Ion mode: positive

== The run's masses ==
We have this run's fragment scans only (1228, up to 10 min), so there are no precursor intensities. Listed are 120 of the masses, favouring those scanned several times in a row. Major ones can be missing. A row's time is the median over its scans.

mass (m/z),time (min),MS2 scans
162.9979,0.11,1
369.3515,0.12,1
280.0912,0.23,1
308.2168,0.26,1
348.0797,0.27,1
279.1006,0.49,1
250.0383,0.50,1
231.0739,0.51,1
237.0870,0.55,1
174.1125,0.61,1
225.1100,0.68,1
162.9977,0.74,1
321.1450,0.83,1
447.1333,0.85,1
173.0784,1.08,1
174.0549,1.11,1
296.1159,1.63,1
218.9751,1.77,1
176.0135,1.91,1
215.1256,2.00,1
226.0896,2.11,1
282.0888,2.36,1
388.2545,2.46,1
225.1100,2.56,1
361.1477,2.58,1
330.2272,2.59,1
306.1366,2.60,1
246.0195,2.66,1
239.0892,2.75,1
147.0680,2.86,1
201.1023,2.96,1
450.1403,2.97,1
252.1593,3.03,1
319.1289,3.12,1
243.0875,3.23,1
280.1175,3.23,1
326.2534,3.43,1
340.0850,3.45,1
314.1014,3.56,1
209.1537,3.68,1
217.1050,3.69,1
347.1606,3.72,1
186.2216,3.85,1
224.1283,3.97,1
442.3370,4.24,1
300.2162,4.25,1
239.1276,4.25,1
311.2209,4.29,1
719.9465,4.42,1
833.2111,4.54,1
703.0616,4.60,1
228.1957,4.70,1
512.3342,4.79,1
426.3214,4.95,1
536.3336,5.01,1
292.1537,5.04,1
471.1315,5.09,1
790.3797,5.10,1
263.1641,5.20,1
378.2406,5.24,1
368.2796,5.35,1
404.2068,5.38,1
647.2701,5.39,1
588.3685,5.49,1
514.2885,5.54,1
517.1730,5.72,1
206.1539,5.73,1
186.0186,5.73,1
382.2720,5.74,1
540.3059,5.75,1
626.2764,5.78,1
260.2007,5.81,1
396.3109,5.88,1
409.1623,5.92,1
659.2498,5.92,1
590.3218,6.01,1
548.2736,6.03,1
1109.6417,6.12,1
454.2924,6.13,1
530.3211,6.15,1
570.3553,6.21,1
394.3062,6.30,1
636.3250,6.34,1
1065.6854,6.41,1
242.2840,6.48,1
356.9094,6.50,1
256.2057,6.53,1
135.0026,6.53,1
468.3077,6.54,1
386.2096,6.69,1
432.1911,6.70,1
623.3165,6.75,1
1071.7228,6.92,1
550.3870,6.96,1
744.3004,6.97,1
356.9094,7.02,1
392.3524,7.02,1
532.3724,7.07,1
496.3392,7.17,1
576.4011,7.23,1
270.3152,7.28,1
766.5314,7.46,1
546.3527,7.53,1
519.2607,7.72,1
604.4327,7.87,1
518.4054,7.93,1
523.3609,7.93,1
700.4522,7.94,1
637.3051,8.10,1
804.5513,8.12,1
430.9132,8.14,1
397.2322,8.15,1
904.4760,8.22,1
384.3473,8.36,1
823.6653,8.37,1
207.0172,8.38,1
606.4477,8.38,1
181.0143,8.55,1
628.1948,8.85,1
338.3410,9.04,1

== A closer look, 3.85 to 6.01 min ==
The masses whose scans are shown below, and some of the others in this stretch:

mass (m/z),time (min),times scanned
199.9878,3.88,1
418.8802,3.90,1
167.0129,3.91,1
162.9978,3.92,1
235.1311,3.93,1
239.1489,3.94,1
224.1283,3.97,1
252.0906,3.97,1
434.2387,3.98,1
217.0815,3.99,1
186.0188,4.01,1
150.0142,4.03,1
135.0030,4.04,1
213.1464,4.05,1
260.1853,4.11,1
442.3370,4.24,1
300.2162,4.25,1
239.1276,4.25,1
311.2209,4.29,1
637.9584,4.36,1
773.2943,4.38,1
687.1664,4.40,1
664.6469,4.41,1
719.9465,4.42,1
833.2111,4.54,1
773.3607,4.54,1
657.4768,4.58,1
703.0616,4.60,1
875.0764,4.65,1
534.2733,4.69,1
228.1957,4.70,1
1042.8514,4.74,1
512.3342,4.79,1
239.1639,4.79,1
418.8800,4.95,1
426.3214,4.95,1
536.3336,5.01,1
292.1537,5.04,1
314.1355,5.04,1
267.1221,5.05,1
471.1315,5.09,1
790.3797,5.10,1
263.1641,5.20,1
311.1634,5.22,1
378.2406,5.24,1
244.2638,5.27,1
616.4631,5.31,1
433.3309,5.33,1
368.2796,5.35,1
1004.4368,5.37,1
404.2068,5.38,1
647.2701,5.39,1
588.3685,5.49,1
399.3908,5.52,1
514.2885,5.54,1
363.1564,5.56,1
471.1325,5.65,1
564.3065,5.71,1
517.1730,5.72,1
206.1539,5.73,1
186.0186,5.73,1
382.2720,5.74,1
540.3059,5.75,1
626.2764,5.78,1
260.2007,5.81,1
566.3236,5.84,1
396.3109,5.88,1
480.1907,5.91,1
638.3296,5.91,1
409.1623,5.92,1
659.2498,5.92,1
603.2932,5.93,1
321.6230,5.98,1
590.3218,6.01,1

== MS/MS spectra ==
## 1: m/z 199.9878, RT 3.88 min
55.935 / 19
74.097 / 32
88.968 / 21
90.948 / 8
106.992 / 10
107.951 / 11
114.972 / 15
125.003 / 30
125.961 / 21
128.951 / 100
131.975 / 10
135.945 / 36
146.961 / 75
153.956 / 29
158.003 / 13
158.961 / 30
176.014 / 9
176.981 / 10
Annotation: Reads as inorganic or metal-containing ion. Confidence 0.80.

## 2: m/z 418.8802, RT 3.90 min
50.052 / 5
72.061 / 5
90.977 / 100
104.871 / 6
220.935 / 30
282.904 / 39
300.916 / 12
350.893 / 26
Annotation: Reads as inorganic or metal-containing ion. Confidence 0.80.

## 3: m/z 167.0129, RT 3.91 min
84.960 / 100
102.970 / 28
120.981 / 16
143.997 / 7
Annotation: Reads as inorganic or metal-containing ion. Confidence 0.80.

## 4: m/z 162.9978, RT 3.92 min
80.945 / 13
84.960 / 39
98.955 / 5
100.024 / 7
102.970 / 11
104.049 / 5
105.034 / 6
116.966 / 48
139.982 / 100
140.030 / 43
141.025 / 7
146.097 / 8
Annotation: Reads as inorganic or metal-containing ion. This scan alone may not settle the call. Confidence 0.78.

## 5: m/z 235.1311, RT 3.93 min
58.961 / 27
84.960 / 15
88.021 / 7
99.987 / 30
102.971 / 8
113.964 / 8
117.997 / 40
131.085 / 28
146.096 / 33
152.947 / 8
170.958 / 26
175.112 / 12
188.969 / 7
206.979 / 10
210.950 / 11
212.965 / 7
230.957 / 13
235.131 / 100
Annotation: Small ions: 131.085 C10H11+.

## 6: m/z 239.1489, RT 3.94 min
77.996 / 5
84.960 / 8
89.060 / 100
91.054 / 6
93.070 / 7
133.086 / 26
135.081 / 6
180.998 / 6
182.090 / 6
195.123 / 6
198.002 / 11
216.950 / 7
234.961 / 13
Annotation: [M+H]+ of C10H22O6, probably pentaethylene glycol, OCCOCCOCCOCCOCCO. Confidence 0.70. Likely class: Organooxygen compounds.
Assigned peaks:
- m/z 89.060 C4H9O2+ from *CCOCCO
- m/z 91.054 C7H7+
- m/z 93.070 C7H9+
- m/z 133.086 C6H13O3+ from *CCOCCOCCO
- m/z 135.081 C9H11O+
- m/z 195.123 C8H19O5+
Ranked candidates for C10H22O6 [M+H]+:
- pentaethylene glycol, OCCOCCOCCOCCOCCO, p=0.70
- not listed, p=0.30

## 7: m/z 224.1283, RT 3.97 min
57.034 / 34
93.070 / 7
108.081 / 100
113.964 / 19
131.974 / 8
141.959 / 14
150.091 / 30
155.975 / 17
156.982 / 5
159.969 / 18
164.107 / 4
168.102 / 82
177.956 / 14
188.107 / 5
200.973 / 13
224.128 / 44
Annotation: Tentative composition C12H18NO3+. Confidence 0.89.
Assigned peaks:
- m/z 57.034 C3H5O+
- m/z 93.070 C7H9+
- m/z 108.081 C7H10N+
- m/z 150.091 C9H12NO+
- m/z 164.107 C10H14NO+
- m/z 168.102 C9H14NO2+
- m/z 188.107 C12H14NO+
- m/z 224.128 C12H18NO3+ precursor

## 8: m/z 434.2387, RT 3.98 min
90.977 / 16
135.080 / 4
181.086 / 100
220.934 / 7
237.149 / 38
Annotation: C20H36NO9+; most likely C20H32O9 as [M+NH4]+. No structure assigned. This scan alone may not settle the call. Confidence 0.92.
Assigned peaks:
- m/z 135.080 C9H11O+
- m/z 181.086 C10H13O3+
- m/z 237.149 C14H21O3+

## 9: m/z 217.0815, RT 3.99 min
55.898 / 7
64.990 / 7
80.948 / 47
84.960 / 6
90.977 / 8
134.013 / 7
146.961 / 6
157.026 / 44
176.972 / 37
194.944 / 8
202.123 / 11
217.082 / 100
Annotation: Tentative composition C8H13N2O5+. May be an in-source fragment.

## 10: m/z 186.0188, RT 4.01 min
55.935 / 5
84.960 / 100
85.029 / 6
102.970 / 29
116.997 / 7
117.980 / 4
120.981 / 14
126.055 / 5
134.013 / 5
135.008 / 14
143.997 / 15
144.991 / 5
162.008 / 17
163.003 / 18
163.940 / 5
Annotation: Likely calcium adduct ion: CaC4H8N3O3+. Confidence 0.61.

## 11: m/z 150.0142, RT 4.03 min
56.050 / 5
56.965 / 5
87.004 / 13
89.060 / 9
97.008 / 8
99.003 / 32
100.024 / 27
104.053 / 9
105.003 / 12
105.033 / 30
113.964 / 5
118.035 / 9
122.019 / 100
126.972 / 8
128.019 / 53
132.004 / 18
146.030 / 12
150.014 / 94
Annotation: Likely magnesium adduct ion: MgC4H7O3Na+. Confidence 0.51.

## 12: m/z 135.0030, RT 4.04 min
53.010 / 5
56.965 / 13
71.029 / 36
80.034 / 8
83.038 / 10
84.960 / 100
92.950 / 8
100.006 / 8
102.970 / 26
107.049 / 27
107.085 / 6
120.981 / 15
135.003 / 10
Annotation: Not annotated.

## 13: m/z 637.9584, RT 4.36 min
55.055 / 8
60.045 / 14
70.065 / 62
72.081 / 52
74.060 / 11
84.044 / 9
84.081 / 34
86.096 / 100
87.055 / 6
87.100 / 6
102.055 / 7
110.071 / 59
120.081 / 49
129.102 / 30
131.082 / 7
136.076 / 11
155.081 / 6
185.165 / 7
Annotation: Small ions: 155.081 C7H11N2O2+, 136.076 C8H10NO+, 131.082 C5H11N2O2+, 129.102 C6H13N2O+, 120.081 C8H10N+, 110.071 C5H8N3+, 102.055 C4H8NO2+, 87.055 C3H7N2O+, 86.096 C5H12N+, 84.081 C5H10N+, 84.044 C4H6NO+, 74.060 C3H8NO+, 72.081 C4H10N+, 70.065 C4H8N+, 60.045 C2H6NO+, 55.055 C4H7+.

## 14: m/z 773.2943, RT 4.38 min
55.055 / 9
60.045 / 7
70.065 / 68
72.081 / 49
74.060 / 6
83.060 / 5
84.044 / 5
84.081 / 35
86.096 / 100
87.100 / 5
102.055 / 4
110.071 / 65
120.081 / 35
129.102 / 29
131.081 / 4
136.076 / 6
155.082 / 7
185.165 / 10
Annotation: Small ions: 155.082 C7H11N2O2+, 136.076 C8H10NO+, 129.102 C6H13N2O+, 120.081 C8H10N+, 110.071 C5H8N3+, 86.096 C5H12N+, 84.081 C5H10N+, 83.060 C4H7N2+, 74.060 C3H8NO+, 72.081 C4H10N+, 70.065 C4H8N+, 60.045 C2H6NO+, 55.055 C4H7+.

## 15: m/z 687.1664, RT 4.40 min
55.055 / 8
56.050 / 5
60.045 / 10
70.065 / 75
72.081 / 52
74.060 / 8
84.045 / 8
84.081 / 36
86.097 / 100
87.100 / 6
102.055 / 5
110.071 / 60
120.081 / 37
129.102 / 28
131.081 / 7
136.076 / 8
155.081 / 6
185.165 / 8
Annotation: Small ions: 155.081 C7H11N2O2+, 136.076 C8H10NO+, 131.081 C5H11N2O2+, 129.102 C6H13N2O+, 120.081 C8H10N+, 110.071 C5H8N3+, 102.055 C4H8NO2+, 86.097 C5H12N+, 84.081 C5H10N+, 84.045 C4H6NO+, 74.060 C3H8NO+, 72.081 C4H10N+, 70.065 C4H8N+, 60.045 C2H6NO+, 55.055 C4H7+.

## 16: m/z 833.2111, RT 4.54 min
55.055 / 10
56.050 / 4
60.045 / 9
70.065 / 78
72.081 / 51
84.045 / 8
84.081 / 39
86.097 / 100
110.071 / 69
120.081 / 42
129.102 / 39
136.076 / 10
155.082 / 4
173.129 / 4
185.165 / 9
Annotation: Small ions: 136.076 C8H10NO+, 129.102 C6H13N2O+, 120.081 C8H10N+, 110.071 C5H8N3+, 86.097 C5H12N+, 84.081 C5H10N+, 84.045 C4H6NO+, 72.081 C4H10N+, 70.065 C4H8N+, 60.045 C2H6NO+, 55.055 C4H7+.

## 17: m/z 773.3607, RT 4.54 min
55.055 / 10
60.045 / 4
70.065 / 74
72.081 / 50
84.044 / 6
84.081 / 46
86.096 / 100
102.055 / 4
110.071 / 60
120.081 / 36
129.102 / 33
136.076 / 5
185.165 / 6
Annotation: Small ions: 129.102 C6H13N2O+, 120.081 C8H10N+, 110.071 C5H8N3+, 86.096 C5H12N+, 84.081 C5H10N+, 84.044 C4H6NO+, 72.081 C4H10N+, 70.065 C4H8N+, 55.055 C4H7+.

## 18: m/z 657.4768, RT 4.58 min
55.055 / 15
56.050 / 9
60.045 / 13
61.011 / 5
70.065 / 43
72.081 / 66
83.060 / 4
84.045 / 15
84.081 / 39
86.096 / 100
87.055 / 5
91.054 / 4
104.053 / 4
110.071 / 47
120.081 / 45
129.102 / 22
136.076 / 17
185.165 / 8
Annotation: Small ions: 136.076 C8H10NO+, 129.102 C6H13N2O+, 120.081 C8H10N+, 110.071 C5H8N3+, 86.096 C5H12N+, 84.081 C5H10N+, 84.045 C4H6NO+, 72.081 C4H10N+, 70.065 C4H8N+, 60.045 C2H6NO+, 56.050 C3H6N+, 55.055 C4H7+.

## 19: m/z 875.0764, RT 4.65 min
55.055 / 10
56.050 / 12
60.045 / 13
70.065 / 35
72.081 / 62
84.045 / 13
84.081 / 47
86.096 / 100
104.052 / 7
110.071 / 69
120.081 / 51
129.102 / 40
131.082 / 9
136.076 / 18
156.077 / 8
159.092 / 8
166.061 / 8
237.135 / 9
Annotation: Small ions: 159.092 C10H11N2+, 156.077 C6H10N3O2+, 136.076 C8H10NO+, 131.082 C5H11N2O2+, 129.102 C6H13N2O+, 120.081 C8H10N+, 110.071 C5H8N3+, 86.096 C5H12N+, 84.081 C5H10N+, 84.045 C4H6NO+, 72.081 C4H10N+, 70.065 C4H8N+, 60.045 C2H6NO+, 56.050 C3H6N+, 55.055 C4H7+.

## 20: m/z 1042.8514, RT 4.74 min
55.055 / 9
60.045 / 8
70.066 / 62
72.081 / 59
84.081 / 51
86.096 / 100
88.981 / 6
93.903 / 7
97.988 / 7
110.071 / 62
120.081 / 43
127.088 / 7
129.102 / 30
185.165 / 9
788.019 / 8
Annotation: Small ions: 129.102 C6H13N2O+, 120.081 C8H10N+, 110.071 C5H8N3+, 86.096 C5H12N+, 84.081 C5H10N+, 72.081 C4H10N+, 70.066 C4H8N+, 60.045 C2H6NO+, 55.055 C4H7+.

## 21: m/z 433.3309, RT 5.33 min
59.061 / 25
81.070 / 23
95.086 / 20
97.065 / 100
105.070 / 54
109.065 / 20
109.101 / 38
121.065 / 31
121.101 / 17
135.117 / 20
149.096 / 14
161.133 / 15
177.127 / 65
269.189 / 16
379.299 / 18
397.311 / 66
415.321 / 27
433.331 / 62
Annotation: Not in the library, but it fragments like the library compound (CC(CCCC(C)C1CCC2C3C(O)C=C4CC(=O)CCC4(C)C3CCC12C)C(=O)O) offset by +2.0157 = +H2. That gives C27H44O4 ([M+H]+). Treat the relationship as a lead only.
Assigned peaks:
- m/z 81.070 C6H9+
- m/z 95.086 C7H11+
- m/z 97.065 C6H9O+
- m/z 109.065 C7H9O+
- m/z 109.101 C8H13+
- m/z 121.065 C8H9O+
- m/z 121.101 C9H13+
- m/z 135.117 C10H15+
- m/z 149.096 C10H13O+
- m/z 161.133 C12H17+
- m/z 177.127 C12H17O+
- m/z 379.299 C27H39O+
- m/z 397.311 C27H41O2+
- m/z 415.321 C27H43O3+
- m/z 433.331 C27H45O4+ precursor

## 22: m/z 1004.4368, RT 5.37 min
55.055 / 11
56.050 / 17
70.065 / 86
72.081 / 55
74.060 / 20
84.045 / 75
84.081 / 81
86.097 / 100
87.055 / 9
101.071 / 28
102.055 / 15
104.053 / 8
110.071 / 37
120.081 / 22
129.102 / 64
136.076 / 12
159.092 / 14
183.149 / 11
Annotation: Small ions: 159.092 C10H11N2+, 136.076 C8H10NO+, 129.102 C6H13N2O+, 120.081 C8H10N+, 110.071 C5H8N3+, 102.055 C4H8NO2+, 101.071 C4H9N2O+, 87.055 C3H7N2O+, 86.097 C5H12N+, 84.081 C5H10N+, 84.045 C4H6NO+, 74.060 C3H8NO+, 72.081 C4H10N+, 70.065 C4H8N+, 56.050 C3H6N+, 55.055 C4H7+.

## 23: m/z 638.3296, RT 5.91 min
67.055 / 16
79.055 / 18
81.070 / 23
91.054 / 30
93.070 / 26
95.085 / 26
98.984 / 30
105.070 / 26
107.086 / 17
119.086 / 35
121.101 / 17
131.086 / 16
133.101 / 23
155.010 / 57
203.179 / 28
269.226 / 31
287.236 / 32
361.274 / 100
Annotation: A weak lead: LPI 20:4, C29H49O12P, [M+NH4]+. Confidence 0.57.
Assigned peaks:
- m/z 67.055 C5H7+
- m/z 79.055 C6H7+
- m/z 81.070 C6H9+
- m/z 91.054 C7H7+
- m/z 93.070 C7H9+
- m/z 95.085 C7H11+
- m/z 98.984 H4O4P+
- m/z 105.070 C8H9+
- m/z 107.086 C8H11+
- m/z 119.086 C9H11+
- m/z 121.101 C9H13+
- m/z 131.086 C10H11+
- m/z 133.101 C10H13+
- m/z 155.010 C3H8O5P+
- m/z 203.179 C15H23+
- m/z 269.226 C20H29+
- m/z 287.236 C20H31O+
- m/z 361.274 C23H37O3+

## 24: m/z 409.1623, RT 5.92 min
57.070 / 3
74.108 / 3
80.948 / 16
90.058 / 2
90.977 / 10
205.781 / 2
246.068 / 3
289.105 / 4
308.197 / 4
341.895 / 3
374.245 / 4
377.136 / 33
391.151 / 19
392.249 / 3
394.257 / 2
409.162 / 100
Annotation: C22H26NaO6+; most likely C22H26O6 as [M+Na]+. No structure assigned. Confidence 0.82.
Assigned peaks:
- m/z 57.070 C4H9+
- m/z 289.105 C14H18NaO5+
- m/z 377.136 C21H22NaO5+
- m/z 391.151 C22H24NaO5+
- m/z 409.162 C22H26NaO6+ precursor

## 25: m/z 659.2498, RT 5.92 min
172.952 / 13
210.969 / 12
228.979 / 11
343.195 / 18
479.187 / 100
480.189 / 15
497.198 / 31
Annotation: Ranked ion formulas (unconfirmed): C32H46NaO9P2+, score 0.10. Losses from the precursor: C6H10O5 to 497.198, C6H12O6 to 479.187.

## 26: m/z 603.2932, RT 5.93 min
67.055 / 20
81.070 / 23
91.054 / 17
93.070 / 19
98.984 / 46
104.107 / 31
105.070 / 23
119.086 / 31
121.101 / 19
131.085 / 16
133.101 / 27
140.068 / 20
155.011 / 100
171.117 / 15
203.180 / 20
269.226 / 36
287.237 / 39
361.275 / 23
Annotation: Appears at about the same time as scan 23, and together they fit one molecule, C29H49O12P, as [M+NH4]+ there and [M+H-H2O]+ here. The ion is then C29H48O11P+.
Assigned peaks:
- m/z 67.055 C5H7+
- m/z 81.070 C6H9+
- m/z 91.054 C7H7+
- m/z 93.070 C7H9+
- m/z 98.984 H4O4P+
- m/z 105.070 C8H9+
- m/z 119.086 C9H11+
- m/z 121.101 C9H13+
- m/z 131.085 C10H11+
- m/z 133.101 C10H13+
- m/z 155.011 C3H8O5P+
- m/z 171.117 C13H15+
- m/z 203.180 C15H23+
- m/z 269.226 C20H29+
- m/z 287.237 C20H31O+
- m/z 361.275 C23H37O3+

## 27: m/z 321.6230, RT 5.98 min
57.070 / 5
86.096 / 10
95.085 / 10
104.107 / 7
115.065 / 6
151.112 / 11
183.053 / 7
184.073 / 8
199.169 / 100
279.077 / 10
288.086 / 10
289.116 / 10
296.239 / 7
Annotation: Small ions: 104.107 C5H14NO+, 95.085 C7H11+, 86.096 C5H12N+.

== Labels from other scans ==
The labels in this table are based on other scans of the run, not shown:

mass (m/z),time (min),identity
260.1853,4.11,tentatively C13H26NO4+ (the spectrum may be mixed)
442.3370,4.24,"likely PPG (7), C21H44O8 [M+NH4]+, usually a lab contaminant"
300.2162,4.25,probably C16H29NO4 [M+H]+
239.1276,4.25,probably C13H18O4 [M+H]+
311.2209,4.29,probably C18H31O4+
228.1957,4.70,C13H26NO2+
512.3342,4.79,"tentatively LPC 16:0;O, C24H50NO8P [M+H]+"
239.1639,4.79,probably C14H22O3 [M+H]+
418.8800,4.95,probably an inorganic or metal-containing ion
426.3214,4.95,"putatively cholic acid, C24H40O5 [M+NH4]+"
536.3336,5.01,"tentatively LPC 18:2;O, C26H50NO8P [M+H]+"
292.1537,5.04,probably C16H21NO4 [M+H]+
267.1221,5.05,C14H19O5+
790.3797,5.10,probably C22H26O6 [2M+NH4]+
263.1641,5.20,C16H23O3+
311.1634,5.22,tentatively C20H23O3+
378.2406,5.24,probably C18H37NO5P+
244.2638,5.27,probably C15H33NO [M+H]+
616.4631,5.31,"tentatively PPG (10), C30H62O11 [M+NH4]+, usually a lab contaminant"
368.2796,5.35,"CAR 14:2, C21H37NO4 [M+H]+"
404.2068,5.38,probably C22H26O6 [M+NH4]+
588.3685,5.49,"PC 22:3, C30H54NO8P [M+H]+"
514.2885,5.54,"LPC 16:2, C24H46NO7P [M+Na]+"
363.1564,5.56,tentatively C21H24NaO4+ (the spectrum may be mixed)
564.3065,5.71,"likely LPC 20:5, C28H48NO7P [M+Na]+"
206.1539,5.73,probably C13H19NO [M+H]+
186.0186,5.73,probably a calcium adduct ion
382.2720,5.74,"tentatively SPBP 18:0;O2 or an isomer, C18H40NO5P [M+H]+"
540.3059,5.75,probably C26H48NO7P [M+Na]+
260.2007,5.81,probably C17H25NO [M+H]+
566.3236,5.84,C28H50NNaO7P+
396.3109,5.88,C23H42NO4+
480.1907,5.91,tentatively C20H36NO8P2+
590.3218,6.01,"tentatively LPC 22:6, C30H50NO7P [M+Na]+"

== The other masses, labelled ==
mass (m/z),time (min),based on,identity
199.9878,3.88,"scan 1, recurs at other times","probably an inorganic or metal-containing ion (perhaps background, or a peak's tail)"
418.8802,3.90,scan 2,probably an inorganic or metal-containing ion
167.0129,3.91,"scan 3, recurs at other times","probably an inorganic or metal-containing ion (perhaps background, or a peak's tail)"
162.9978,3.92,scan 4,probably an inorganic or metal-containing ion
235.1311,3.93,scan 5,no label
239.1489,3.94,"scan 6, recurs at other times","likely pentaethylene glycol, C10H22O6 [M+H]+, usually a lab contaminant (perhaps background, or a peak's tail)"
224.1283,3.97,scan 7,tentatively C12H18NO3+
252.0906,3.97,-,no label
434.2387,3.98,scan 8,probably C20H32O9 [M+NH4]+
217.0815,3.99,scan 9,tentatively C8H13N2O5+
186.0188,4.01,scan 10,probably a calcium adduct ion
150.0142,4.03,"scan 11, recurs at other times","probably a magnesium adduct ion (perhaps background, or a peak's tail)"
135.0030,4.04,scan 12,no label
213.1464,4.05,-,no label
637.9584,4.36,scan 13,no label
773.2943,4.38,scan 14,no label
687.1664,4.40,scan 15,no label
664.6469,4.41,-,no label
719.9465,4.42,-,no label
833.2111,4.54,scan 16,no label
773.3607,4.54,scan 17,no label
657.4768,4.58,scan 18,no label
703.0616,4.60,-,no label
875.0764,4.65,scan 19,no label
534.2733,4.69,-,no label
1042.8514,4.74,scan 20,no label
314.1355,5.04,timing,probably [M+Na]+ of the molecule that gives 292.1537 (C16H21NO4)
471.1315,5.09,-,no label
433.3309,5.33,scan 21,probably C27H44O4 [M+H]+
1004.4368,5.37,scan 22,no label
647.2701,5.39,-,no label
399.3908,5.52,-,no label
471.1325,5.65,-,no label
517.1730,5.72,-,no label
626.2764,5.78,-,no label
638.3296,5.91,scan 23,"tentatively LPI 20:4, C29H49O12P [M+NH4]+"
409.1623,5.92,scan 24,probably C22H26O6 [M+Na]+
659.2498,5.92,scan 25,no label
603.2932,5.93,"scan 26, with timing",probably [M+H-H2O]+ of the molecule that gives 638.3296 (tentatively LPI 20:4)
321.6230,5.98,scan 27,no label

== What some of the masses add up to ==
- At 5.04 min, 2 masses probably come from one molecule, C16H21NO4: 292.1537 [M+H]+ and 314.1355 [M+Na]+.
- At 5.91 min, 2 masses probably come from one molecule, tentatively LPI 20:4 (C29H49O12P): 638.3296 [M+NH4]+ and 603.2932 [M+H-H2O]+.